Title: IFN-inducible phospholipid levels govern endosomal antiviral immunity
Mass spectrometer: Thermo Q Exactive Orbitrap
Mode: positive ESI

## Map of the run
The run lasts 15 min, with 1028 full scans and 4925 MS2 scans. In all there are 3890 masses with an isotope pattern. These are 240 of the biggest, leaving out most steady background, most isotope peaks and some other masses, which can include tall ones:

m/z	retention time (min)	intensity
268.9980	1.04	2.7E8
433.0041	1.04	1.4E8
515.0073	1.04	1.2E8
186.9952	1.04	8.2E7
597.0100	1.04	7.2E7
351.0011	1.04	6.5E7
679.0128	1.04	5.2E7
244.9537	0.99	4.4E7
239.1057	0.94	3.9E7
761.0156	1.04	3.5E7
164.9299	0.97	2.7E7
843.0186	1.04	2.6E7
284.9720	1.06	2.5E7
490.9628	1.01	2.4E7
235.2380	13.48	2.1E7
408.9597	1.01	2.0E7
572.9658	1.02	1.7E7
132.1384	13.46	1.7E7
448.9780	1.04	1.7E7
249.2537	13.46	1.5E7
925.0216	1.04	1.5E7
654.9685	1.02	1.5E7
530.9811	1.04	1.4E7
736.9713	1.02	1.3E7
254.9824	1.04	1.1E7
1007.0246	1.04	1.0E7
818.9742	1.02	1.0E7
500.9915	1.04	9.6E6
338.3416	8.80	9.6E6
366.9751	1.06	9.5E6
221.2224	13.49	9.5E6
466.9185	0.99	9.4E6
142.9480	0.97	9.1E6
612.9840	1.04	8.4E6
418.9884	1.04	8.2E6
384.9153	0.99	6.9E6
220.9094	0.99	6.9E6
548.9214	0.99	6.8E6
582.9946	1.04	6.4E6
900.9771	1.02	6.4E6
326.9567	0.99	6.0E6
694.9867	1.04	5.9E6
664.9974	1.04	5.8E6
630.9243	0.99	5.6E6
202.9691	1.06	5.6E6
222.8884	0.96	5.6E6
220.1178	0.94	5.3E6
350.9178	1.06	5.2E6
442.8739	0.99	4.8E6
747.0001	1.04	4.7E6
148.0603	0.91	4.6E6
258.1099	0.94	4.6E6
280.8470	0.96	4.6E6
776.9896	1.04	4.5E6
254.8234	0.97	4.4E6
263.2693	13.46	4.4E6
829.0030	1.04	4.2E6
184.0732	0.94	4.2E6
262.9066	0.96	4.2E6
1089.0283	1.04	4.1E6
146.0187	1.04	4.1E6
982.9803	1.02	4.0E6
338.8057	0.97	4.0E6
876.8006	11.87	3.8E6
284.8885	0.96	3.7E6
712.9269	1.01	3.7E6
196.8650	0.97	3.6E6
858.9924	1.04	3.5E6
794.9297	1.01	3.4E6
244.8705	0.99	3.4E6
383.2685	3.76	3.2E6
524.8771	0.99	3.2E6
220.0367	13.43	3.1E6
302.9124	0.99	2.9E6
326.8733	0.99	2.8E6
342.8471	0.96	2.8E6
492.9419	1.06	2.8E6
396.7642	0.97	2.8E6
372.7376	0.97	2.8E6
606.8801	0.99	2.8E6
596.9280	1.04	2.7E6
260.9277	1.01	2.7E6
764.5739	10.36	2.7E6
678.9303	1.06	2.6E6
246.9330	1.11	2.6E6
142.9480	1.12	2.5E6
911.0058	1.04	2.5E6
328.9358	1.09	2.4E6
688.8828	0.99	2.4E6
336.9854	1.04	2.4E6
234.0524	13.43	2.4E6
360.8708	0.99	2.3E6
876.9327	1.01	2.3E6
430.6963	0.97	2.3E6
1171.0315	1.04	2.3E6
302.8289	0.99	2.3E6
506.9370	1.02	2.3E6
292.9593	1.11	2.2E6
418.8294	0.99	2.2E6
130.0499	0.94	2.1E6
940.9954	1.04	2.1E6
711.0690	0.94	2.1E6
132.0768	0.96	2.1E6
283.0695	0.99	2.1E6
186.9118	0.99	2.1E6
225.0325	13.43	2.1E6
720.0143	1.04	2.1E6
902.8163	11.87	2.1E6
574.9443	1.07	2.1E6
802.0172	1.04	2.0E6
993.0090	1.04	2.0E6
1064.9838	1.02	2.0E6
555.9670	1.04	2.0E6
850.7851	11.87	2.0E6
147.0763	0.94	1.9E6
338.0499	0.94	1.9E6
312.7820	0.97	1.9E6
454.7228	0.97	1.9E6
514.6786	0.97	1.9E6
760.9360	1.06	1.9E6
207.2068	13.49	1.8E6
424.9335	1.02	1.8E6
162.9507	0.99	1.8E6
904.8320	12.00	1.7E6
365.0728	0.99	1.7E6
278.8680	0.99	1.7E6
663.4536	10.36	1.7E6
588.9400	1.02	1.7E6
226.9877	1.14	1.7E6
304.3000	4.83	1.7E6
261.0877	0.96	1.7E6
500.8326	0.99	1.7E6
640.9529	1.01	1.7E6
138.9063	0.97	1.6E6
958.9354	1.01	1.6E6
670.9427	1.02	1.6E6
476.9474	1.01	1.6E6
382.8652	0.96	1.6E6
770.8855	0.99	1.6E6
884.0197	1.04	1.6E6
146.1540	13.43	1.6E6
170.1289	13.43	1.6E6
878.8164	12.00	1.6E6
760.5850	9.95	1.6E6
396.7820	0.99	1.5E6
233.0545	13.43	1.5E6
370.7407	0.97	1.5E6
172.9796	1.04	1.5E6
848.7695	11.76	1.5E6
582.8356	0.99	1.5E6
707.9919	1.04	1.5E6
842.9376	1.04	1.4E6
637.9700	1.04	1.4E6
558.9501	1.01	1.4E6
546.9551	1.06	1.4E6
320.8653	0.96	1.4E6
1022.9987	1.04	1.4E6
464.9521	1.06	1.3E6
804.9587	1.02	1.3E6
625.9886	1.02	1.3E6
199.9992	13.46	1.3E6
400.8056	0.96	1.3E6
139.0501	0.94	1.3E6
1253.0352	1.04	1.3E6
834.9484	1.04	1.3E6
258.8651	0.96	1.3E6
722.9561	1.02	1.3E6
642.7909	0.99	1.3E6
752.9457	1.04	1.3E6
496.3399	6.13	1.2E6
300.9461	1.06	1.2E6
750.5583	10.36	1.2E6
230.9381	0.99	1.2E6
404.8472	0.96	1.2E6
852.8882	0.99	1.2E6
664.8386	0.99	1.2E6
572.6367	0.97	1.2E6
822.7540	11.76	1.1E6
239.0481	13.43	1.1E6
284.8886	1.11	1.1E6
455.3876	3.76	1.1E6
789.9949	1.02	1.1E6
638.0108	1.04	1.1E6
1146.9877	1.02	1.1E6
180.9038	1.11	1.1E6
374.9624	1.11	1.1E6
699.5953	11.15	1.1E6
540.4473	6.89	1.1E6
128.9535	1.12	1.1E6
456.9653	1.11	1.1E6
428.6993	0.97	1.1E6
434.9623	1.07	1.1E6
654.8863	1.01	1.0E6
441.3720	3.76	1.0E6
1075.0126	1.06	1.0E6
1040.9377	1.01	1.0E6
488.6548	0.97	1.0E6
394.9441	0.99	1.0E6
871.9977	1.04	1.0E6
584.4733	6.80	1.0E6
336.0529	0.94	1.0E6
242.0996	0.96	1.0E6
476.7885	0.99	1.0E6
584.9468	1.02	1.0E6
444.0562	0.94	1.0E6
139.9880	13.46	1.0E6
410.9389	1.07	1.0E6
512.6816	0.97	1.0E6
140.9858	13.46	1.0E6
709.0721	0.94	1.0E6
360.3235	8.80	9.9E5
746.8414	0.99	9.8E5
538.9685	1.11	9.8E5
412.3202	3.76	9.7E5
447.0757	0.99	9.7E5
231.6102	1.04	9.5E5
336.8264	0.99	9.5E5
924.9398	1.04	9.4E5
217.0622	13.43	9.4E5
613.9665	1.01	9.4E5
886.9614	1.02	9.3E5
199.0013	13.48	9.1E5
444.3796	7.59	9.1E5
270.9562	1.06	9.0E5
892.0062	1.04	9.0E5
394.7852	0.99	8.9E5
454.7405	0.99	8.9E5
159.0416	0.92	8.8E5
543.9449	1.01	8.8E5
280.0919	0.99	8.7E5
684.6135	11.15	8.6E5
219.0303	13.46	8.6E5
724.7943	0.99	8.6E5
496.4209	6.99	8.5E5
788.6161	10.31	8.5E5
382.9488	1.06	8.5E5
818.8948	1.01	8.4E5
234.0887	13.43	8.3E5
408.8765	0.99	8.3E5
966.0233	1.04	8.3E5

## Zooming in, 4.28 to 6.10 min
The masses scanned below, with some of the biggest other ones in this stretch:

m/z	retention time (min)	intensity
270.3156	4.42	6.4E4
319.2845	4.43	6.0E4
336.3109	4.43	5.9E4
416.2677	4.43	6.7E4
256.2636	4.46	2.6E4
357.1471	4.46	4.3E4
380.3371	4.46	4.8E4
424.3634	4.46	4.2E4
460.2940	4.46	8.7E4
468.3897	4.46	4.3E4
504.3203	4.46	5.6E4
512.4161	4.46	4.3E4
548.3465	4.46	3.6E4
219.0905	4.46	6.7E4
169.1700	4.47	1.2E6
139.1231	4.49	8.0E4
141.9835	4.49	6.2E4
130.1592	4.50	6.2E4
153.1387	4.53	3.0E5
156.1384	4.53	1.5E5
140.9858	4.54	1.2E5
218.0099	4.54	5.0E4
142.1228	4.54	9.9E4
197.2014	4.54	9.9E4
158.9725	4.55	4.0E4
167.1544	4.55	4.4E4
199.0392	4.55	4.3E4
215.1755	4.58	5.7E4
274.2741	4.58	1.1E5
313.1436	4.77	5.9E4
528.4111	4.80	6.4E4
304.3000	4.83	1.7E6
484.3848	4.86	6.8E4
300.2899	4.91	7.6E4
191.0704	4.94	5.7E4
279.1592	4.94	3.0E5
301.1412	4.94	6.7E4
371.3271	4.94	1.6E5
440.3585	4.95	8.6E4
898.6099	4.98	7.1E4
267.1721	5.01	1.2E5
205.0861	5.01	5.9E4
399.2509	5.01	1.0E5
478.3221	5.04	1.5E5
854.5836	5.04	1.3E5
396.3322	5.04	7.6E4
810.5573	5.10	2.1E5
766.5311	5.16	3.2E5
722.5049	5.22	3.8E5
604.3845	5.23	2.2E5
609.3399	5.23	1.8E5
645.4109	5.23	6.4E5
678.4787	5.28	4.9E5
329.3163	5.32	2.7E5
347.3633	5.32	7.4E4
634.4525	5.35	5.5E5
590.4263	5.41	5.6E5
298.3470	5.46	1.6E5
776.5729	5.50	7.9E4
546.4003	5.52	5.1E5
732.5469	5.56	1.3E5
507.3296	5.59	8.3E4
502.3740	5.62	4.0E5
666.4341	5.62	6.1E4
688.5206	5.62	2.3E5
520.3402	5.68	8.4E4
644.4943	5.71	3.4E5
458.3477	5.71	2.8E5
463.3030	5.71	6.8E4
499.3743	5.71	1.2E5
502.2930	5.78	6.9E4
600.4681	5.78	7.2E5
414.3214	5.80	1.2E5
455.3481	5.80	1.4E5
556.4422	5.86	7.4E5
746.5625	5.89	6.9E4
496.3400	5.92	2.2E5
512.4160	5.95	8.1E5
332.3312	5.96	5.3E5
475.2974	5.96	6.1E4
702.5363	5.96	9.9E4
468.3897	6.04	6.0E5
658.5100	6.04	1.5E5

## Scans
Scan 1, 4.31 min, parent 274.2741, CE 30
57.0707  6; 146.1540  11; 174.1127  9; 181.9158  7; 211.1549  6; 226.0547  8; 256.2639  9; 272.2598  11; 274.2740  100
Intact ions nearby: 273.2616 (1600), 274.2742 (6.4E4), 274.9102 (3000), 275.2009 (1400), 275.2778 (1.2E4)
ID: Ion formula probably C16H36NO2+.

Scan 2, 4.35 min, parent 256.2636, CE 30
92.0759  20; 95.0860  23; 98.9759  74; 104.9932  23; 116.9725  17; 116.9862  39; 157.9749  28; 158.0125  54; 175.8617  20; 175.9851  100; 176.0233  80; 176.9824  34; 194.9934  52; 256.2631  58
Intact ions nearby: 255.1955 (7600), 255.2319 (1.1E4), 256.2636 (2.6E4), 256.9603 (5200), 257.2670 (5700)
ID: The ion is C16H34NO+. This ion alone may not settle the call. Much of the strong signal is not assigned to this ion. The spectrum may be mixed.

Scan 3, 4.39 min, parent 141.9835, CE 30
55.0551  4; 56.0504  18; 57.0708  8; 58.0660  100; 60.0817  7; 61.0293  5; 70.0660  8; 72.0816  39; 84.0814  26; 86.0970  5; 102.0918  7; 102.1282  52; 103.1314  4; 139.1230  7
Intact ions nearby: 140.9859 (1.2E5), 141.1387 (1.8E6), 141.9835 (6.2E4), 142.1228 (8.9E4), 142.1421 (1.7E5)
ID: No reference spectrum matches. No formula scored well. The spectrum may be mixed.

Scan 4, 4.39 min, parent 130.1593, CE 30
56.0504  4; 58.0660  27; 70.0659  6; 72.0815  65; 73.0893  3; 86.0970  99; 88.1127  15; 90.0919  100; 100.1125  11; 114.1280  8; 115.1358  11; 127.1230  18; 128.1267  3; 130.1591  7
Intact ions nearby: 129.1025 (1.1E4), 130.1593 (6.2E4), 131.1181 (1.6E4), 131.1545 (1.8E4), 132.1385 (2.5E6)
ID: The ion is C8H20N+. Likely class: Organonitrogen compounds.
Assigned peaks:
  m/z 58.0660 C3H8N+ loss of C5H12
  m/z 72.0815 C4H10N+ loss of C4H10
  m/z 86.0970 C5H12N+ loss of C3H8
  m/z 88.1127 C5H14N+ loss of C3H6
  m/z 100.1125 C6H14N+ loss of C2H6
  m/z 114.1280 C7H16N+ loss of CH4
  m/z 130.1591 C8H20N+ (precursor)
Ranked candidates for C8H20N [M]+:
  0.06 diethyl-methyl-propylazanium, CCC[N+](C)(CC)CC
  0.04 Tetraethylammonium, CC[N+](CC)(CC)CC
  0.90 not listed

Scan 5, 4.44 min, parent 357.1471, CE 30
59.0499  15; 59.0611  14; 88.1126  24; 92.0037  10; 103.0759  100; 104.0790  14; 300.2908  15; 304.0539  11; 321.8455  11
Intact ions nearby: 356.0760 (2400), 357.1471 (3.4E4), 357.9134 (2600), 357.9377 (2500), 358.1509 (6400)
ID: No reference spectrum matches. Formula candidates: C17H18FN6O2+, score 0.09. Small ions: 103.0759 C5H11O2+, 88.1126 C5H14N+, 59.0611 C2H7N2+.

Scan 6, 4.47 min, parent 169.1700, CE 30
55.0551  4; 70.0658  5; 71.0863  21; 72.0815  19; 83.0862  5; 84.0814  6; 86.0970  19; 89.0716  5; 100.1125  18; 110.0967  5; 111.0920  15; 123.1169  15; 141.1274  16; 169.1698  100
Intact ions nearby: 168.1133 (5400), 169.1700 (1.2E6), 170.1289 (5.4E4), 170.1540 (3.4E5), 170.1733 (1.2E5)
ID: Ion formula probably C10H21N2+.
Assigned peaks:
  m/z 55.0551 C4H7+
  m/z 70.0658 C4H8N+ loss of C6H13N
  m/z 71.0863 C5H11+ loss of C5H10N2
  m/z 72.0815 C4H10N+ loss of C6H11N
  m/z 83.0862 C6H11+ loss of C4H10N2
  m/z 84.0814 C5H10N+ loss of C5H11N
  m/z 86.0970 C5H12N+ loss of C5H9N
  m/z 100.1125 C6H14N+ loss of C4H7N
  m/z 110.0967 C7H12N+ loss of C3H9N
  m/z 111.0920 C6H11N2+ loss of C4H10
  m/z 123.1169 C9H15+ loss of CH6N2
  m/z 169.1698 C10H21N2+ (precursor)

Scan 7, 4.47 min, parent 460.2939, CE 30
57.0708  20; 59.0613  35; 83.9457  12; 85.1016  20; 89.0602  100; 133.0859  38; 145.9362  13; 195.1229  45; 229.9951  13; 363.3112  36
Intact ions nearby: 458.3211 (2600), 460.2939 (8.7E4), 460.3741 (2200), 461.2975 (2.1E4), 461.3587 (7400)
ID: Tentatively CCCCCCCCCCCCOCCOCCOCCOCCOS(=O)(=O)O or a related isomer (C20H42O8S, [M+NH4]+).
Assigned peaks:
  m/z 57.0708 C4H9+
  m/z 85.1016 C6H13+
  m/z 89.0602 C4H9O2+
  m/z 133.0859 C6H13O3+
  m/z 195.1229 C8H19O5+
  m/z 363.3112 C20H43O5+ loss of H3NO3S

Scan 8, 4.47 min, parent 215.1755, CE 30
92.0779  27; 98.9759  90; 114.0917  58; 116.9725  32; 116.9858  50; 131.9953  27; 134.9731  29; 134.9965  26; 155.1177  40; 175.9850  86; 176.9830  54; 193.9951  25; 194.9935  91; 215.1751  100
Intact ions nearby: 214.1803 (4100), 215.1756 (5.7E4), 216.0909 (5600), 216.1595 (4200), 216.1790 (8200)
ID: Ion formula probably C11H23N2O2+. The call may need more than this one scan. Much of the strong signal is not assigned to this ion.

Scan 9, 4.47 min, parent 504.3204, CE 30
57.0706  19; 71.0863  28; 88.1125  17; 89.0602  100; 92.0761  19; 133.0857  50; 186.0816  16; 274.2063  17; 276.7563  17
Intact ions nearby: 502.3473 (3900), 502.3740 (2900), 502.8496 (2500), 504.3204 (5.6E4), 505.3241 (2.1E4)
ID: Tentatively C12-alkyl-5-ethoxy-sulfate, CCCCCCCCCCCCOCCOCCOCCOCCOCCOS(=O)(=O)O or a related isomer (C22H46O9S, [M+NH4]+).
Assigned peaks:
  m/z 57.0706 C4H9+
  m/z 71.0863 C5H11+
  m/z 89.0602 C4H9O2+
  m/z 133.0857 C6H13O3+

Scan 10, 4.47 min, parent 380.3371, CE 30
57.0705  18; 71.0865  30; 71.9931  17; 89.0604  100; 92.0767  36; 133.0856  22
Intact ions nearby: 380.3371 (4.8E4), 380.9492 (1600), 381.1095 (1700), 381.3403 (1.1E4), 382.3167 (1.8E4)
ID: Tentatively 3,6,9,12-Tetraoxatetracosan-1-ol, CCCCCCCCCCCCOCCOCCOCCOCCO or a related isomer (C20H42O5, [M+NH4]+).
Assigned peaks:
  m/z 57.0705 C4H9+
  m/z 71.0865 C5H11+

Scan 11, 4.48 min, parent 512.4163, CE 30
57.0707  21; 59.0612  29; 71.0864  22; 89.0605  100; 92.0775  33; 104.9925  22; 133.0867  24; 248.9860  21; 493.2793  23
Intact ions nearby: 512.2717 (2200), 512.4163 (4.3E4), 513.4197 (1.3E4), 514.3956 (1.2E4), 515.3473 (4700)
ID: Ion formula probably C26H58NO8+. The call may need more than this one scan.
Assigned peaks:
  m/z 57.0707 C4H9+
  m/z 71.0864 C5H11+
  m/z 89.0605 C4H9O2+
  m/z 133.0867 C6H13O3+
Ranked candidates for C26H54O8 [M+NH4]+:
  0.36 Dodecylheptaglycol, CCCCCCCCCCCCOCCOCCOCCOCCOCCOCCOCCO
  0.64 not listed

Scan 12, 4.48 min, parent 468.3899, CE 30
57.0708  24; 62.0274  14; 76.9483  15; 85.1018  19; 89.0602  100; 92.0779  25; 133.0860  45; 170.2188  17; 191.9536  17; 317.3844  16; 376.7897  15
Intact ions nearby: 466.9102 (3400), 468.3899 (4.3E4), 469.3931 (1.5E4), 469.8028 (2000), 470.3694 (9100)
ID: Ion formula probably C24H54NO7+. The call may need more than this one scan.
Assigned peaks:
  m/z 57.0708 C4H9+
  m/z 85.1018 C6H13+
Ranked candidates for C24H50O7 [M+NH4]+:
  0.11 CCCCCCCCCCOCC(C)OCC(C)OCCOCCOCCOCCO (in silico)
  0.89 not listed

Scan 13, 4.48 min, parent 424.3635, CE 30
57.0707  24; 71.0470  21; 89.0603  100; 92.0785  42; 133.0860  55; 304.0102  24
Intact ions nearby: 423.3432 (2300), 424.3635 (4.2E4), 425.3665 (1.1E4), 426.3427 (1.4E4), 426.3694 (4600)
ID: Likely Laureth-5, CCCCCCCCCCCCOCCOCCOCCOCCOCCO or a close isomer (C22H46O6, [M+NH4]+).
Assigned peaks:
  m/z 57.0707 C4H9+
Ranked candidates for C22H46O6 [M+NH4]+:
  0.27 Laureth-5, CCCCCCCCCCCCOCCOCCOCCOCCOCCO
  0.73 not listed

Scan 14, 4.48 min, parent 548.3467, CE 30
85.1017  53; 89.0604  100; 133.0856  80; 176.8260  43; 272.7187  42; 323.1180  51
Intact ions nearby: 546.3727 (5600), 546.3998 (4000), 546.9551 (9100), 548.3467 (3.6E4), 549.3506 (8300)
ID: Tentatively CCCCCCCCCCCCOCCOCCOCCOCCOCCOCCOS(=O)(=O)O or a related isomer (C24H50O10S, [M+NH4]+). Likely class: Organic sulfuric acids and derivatives. A better scan would help confirm this.
Assigned peaks:
  m/z 85.1017 C6H13+
  m/z 89.0604 C4H9O2+
  m/z 133.0856 C6H13O3+

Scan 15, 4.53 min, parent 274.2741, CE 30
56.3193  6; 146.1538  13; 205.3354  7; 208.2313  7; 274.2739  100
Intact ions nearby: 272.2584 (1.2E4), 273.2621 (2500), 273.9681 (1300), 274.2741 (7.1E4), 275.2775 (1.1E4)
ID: The ion is C16H36NO2+. A better scan would help confirm this.

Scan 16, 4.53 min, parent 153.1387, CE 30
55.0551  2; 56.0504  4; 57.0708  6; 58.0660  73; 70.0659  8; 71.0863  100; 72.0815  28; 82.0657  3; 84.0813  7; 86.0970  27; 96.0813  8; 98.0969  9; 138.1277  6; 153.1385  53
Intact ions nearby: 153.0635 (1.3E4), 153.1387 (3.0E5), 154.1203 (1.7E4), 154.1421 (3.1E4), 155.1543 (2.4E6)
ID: The ion is C9H17N2+.
Assigned peaks:
  m/z 57.0708 C4H9+ loss of C5H8N2
  m/z 58.0660 C3H8N+ loss of C6H9N
  m/z 70.0659 C4H8N+ loss of C5H9N
  m/z 71.0863 C5H11+ loss of C4H6N2
  m/z 72.0815 C4H10N+ loss of C5H7N
  m/z 84.0813 C5H10N+ loss of C4H7N
  m/z 86.0970 C5H12N+ loss of C4H5N
  m/z 96.0813 C6H10N+ loss of C3H7N
  m/z 98.0969 C6H12N+ loss of C3H5N
  m/z 153.1385 C9H17N2+ (precursor)

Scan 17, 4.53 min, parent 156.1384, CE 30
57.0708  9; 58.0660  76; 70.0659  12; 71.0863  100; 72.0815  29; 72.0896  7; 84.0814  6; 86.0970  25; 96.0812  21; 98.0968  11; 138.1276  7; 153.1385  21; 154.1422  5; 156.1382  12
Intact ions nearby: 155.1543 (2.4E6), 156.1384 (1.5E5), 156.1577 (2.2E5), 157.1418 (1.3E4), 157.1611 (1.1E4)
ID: Likely formula C9H17NO ([M+H]+, ion C9H18NO+).
Assigned peaks:
  m/z 57.0708 C4H9+ loss of C5H9NO
  m/z 58.0660 C3H8N+ loss of C6H10O
  m/z 70.0659 C4H8N+ loss of C5H10O
  m/z 71.0863 C5H11+ loss of C4H7NO
  m/z 72.0815 C4H10N+ loss of C5H8O
  m/z 84.0814 C5H10N+ loss of C4H8O
  m/z 86.0970 C5H12N+ loss of C4H6O
  m/z 96.0812 C6H10N+ loss of C3H8O
  m/z 98.0968 C6H12N+ loss of C3H6O
  m/z 138.1276 C9H16N+ loss of H2O
  m/z 156.1382 C9H18NO+ (precursor)

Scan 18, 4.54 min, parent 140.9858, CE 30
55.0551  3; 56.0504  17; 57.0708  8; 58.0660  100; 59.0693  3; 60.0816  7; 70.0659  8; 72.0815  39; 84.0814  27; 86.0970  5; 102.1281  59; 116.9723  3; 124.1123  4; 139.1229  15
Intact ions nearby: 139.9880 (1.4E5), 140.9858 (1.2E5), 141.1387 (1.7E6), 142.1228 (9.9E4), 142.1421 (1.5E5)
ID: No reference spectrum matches. No formula scored well. The spectrum may be mixed.

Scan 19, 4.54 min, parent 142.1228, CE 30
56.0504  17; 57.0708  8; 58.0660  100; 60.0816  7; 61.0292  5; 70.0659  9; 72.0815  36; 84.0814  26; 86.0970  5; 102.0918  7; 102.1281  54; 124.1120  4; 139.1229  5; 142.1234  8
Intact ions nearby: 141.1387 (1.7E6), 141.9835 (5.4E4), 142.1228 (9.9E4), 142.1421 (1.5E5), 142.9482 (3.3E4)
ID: Likely formula C8H15NO ([M+H]+, ion C8H16NO+). The spectrum may be mixed.
Assigned peaks:
  m/z 56.0504 C3H6N+ loss of C5H10O
  m/z 57.0708 C4H9+ loss of C4H7NO
  m/z 58.0660 C3H8N+ loss of C5H8O
  m/z 60.0816 C3H10N+ loss of C5H6O
  m/z 70.0659 C4H8N+ loss of C4H8O
  m/z 72.0815 C4H10N+ loss of C4H6O
  m/z 84.0814 C5H10N+ loss of C3H6O
  m/z 86.0970 C5H12N+ loss of C3H4O
  m/z 102.0918 C5H12NO+ loss of C3H4
  m/z 142.1234 C8H16NO+ (precursor)

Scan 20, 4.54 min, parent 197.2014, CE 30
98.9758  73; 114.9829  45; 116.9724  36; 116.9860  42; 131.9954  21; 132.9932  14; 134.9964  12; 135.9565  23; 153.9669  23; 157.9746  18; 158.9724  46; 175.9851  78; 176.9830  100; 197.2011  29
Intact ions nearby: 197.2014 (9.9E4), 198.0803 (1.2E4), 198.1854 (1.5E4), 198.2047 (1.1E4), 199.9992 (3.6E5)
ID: Ion formula probably C12H25N2+. The call may need more than this one scan. Much of the strong signal is not assigned to this ion.

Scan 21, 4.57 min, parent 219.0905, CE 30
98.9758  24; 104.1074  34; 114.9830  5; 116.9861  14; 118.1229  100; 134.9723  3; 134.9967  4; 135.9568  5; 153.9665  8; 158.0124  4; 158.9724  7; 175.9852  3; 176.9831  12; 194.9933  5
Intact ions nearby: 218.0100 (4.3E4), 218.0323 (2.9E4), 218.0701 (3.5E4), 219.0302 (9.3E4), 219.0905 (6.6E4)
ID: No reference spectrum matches. No formula scored well. Small ions: 118.1229 C6H16NO+, 104.1074 C5H14NO+. The spectrum may be mixed.

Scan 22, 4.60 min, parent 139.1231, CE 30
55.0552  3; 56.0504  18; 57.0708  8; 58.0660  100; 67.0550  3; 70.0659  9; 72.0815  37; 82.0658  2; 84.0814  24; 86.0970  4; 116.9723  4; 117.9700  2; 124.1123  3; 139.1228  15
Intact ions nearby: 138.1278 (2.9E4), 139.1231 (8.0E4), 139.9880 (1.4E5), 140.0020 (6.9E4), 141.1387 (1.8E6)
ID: The ion is C8H15N2+.
Assigned peaks:
  m/z 56.0504 C3H6N+ loss of C5H9N
  m/z 57.0708 C4H9+ loss of C4H6N2
  m/z 58.0660 C3H8N+ loss of C5H7N
  m/z 70.0659 C4H8N+ loss of C4H7N
  m/z 72.0815 C4H10N+ loss of C4H5N
  m/z 84.0814 C5H10N+ loss of C3H5N
  m/z 86.0970 C5H12N+ loss of C3H3N
  m/z 139.1228 C8H15N2+ (precursor)

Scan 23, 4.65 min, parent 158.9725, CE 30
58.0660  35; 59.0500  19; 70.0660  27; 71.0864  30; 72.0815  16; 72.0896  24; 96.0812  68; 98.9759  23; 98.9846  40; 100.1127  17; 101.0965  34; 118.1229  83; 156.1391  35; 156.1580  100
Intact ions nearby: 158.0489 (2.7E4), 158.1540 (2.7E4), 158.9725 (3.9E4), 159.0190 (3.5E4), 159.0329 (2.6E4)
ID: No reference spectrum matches. No formula scored well. The spectrum may be mixed.

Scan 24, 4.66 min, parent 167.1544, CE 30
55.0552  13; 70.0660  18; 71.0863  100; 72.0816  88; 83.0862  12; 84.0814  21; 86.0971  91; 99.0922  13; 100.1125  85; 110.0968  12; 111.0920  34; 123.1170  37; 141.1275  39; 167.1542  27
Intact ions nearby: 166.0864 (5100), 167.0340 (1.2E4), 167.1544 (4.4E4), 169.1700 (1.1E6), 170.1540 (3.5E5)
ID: The ion is C10H19N2+.
Assigned peaks:
  m/z 55.0552 C4H7+
  m/z 70.0660 C4H8N+ loss of C6H11N
  m/z 71.0863 C5H11+ loss of C5H8N2
  m/z 72.0816 C4H10N+ loss of C6H9N
  m/z 83.0862 C6H11+ loss of C4H8N2
  m/z 84.0814 C5H10N+ loss of C5H9N
  m/z 86.0971 C5H12N+ loss of C5H7N
  m/z 99.0922 C5H11N2+ loss of C5H8
  m/z 100.1125 C6H14N+ loss of C4H5N
  m/z 110.0968 C7H12N+ loss of C3H7N
  m/z 111.0920 C6H11N2+ loss of C4H8
  m/z 123.1170 C9H15+ loss of CH4N2
  m/z 167.1542 C10H19N2+ (precursor)

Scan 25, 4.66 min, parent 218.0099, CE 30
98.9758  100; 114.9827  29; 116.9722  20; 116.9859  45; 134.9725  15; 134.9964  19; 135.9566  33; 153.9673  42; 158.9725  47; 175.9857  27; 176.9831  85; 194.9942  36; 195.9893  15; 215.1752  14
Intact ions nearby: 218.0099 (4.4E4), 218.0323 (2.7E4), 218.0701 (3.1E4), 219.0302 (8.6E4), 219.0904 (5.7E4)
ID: Reads as inorganic or metal-containing ion. The spectrum may be mixed.

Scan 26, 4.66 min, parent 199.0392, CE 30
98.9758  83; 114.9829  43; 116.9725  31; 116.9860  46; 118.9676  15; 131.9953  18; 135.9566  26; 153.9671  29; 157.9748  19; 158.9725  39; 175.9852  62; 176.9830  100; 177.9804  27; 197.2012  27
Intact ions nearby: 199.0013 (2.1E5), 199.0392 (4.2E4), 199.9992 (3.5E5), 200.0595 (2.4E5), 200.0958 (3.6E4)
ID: Reads as inorganic or metal-containing ion. The spectrum may be mixed.

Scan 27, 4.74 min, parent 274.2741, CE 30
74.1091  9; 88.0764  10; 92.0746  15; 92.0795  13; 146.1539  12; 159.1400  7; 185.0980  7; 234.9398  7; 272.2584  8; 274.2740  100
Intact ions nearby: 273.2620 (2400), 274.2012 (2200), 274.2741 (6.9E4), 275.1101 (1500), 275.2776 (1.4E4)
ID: Ion formula probably C16H36NO2+.

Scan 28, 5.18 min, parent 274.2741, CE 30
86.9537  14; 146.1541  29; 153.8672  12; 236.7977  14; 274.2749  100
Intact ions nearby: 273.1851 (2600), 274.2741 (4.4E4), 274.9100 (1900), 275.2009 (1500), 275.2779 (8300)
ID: The ion is C16H36NO2+.

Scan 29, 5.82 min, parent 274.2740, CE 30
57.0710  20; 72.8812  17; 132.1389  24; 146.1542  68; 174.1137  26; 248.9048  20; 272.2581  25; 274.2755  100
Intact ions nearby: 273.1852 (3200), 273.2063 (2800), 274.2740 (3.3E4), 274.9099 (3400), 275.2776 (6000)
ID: The ion is C16H36NO2+.
Assigned peaks:
  m/z 57.0710 C4H9+
  m/z 132.1389 C7H18NO+
  m/z 146.1542 C8H20NO+
  m/z 274.2755 C16H36NO2+ (precursor)

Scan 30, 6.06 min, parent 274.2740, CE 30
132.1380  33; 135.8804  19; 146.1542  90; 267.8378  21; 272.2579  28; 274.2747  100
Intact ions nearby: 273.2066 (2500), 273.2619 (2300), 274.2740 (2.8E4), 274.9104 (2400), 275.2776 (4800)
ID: The ion is C16H36NO2+.
Assigned peaks:
  m/z 132.1380 C7H18NO+
  m/z 146.1542 C8H20NO+
  m/z 274.2747 C16H36NO2+ (precursor)

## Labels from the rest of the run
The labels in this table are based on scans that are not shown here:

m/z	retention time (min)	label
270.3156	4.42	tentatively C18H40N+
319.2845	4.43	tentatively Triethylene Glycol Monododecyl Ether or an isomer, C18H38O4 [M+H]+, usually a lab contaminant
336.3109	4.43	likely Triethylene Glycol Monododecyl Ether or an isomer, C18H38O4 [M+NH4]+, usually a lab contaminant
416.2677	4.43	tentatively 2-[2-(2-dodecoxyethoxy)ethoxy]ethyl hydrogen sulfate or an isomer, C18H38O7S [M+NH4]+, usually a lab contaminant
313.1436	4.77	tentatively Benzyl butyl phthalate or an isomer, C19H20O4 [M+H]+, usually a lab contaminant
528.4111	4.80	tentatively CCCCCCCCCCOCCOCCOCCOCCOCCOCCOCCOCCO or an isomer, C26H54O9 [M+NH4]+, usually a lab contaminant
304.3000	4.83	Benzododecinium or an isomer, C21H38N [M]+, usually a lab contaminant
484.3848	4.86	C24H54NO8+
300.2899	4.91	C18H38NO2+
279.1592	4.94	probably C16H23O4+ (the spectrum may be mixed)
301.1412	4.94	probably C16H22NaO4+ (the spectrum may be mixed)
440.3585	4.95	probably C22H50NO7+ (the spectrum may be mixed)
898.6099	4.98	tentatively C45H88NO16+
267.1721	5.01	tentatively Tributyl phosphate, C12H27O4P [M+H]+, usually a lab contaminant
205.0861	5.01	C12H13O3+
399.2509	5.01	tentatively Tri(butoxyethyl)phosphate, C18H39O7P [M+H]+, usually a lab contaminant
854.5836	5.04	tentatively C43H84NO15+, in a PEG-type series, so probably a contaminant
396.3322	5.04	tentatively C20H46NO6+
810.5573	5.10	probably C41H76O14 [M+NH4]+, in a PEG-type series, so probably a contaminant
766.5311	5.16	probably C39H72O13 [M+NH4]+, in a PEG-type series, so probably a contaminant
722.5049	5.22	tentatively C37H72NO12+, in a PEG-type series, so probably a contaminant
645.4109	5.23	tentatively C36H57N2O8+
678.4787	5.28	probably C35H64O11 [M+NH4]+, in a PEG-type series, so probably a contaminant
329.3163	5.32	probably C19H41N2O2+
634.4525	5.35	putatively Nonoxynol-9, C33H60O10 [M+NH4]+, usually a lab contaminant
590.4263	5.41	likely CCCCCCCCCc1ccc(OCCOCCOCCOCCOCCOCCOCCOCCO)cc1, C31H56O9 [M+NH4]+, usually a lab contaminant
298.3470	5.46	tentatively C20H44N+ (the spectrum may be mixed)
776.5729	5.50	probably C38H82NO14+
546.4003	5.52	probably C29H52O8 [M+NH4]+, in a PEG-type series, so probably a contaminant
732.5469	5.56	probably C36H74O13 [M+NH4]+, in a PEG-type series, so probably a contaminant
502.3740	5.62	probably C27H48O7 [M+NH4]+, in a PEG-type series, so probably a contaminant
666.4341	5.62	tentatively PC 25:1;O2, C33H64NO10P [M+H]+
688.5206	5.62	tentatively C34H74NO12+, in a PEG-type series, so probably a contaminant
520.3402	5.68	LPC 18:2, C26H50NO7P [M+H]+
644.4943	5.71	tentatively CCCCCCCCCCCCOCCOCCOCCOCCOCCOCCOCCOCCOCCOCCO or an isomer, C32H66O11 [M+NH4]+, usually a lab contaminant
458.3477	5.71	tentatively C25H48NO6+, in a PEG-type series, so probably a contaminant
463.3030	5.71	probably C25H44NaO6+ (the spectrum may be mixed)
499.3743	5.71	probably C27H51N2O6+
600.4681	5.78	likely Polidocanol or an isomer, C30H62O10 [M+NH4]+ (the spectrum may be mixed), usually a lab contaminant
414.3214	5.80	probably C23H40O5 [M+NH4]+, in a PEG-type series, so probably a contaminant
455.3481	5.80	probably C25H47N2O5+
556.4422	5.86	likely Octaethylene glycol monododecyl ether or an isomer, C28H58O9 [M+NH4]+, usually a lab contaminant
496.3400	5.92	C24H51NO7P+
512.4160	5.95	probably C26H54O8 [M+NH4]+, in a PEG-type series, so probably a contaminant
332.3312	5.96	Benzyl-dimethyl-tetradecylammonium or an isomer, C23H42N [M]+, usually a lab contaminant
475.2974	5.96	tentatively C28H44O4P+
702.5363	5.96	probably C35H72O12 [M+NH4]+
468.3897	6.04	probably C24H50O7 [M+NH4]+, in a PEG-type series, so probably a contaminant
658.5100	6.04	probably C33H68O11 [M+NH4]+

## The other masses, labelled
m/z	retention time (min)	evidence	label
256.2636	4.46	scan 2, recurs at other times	probably C16H34NO+ (the spectrum may be mixed) (perhaps background, or a peak's tail)
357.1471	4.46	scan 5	unknown
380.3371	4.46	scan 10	tentatively 3,6,9,12-Tetraoxatetracosan-1-ol or an isomer, C20H42O5 [M+NH4]+, usually a lab contaminant
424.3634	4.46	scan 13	likely Laureth-5 or an isomer, C22H46O6 [M+NH4]+, usually a lab contaminant
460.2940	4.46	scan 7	tentatively CCCCCCCCCCCCOCCOCCOCCOCCOS(=O)(=O)O or an isomer, C20H42O8S [M+NH4]+, usually a lab contaminant
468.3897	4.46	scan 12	tentatively C24H54NO7+
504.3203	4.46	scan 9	tentatively C12-alkyl-5-ethoxy-sulfate or an isomer, C22H46O9S [M+NH4]+, usually a lab contaminant
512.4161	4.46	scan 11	tentatively C26H58NO8+
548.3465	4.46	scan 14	tentatively CCCCCCCCCCCCOCCOCCOCCOCCOCCOCCOS(=O)(=O)O or an isomer, C24H50O10S [M+NH4]+, usually a lab contaminant
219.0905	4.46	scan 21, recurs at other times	unknown (perhaps background, or a peak's tail)
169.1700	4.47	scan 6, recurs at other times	tentatively C10H21N2+ (perhaps background, or a peak's tail)
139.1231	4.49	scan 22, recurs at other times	C8H15N2+ (perhaps background, or a peak's tail)
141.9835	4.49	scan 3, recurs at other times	unknown (perhaps background, or a peak's tail)
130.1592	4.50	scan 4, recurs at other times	C8H20N+ (perhaps background, or a peak's tail)
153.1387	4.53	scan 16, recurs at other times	C9H17N2+ (perhaps background, or a peak's tail)
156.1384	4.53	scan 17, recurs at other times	probably C9H17NO [M+H]+ (perhaps background, or a peak's tail)
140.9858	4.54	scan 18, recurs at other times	unknown (perhaps background, or a peak's tail)
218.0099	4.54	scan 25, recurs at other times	probably an inorganic or metal-containing ion (perhaps background, or a peak's tail)
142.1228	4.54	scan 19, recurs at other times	probably C8H15NO [M+H]+ (the spectrum may be mixed) (perhaps background, or a peak's tail)
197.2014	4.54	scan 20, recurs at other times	tentatively C12H25N2+ (the spectrum may be mixed) (perhaps background, or a peak's tail)
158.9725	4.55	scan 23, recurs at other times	unknown (perhaps background, or a peak's tail)
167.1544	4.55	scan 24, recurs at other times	C10H19N2+ (perhaps background, or a peak's tail)
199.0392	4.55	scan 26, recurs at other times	probably an inorganic or metal-containing ion (perhaps background, or a peak's tail)
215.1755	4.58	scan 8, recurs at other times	tentatively C11H23N2O2+ (the spectrum may be mixed) (perhaps background, or a peak's tail)
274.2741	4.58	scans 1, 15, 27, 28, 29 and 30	tentatively C16H36NO2+
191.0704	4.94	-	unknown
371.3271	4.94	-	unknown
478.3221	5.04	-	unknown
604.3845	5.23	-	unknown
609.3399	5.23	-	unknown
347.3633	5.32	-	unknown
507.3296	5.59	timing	probably [M+Na]+ of the molecule that gives 502.3740 (C27H48O7), in a PEG-type series, so probably a contaminant
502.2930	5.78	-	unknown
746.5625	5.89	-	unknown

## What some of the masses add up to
- At 5.62 min, 2 masses probably come from one molecule, C27H48O7, in a PEG-type series, so probably a contaminant: 502.3740 [M+NH4]+ and 507.3296 [M+Na]+.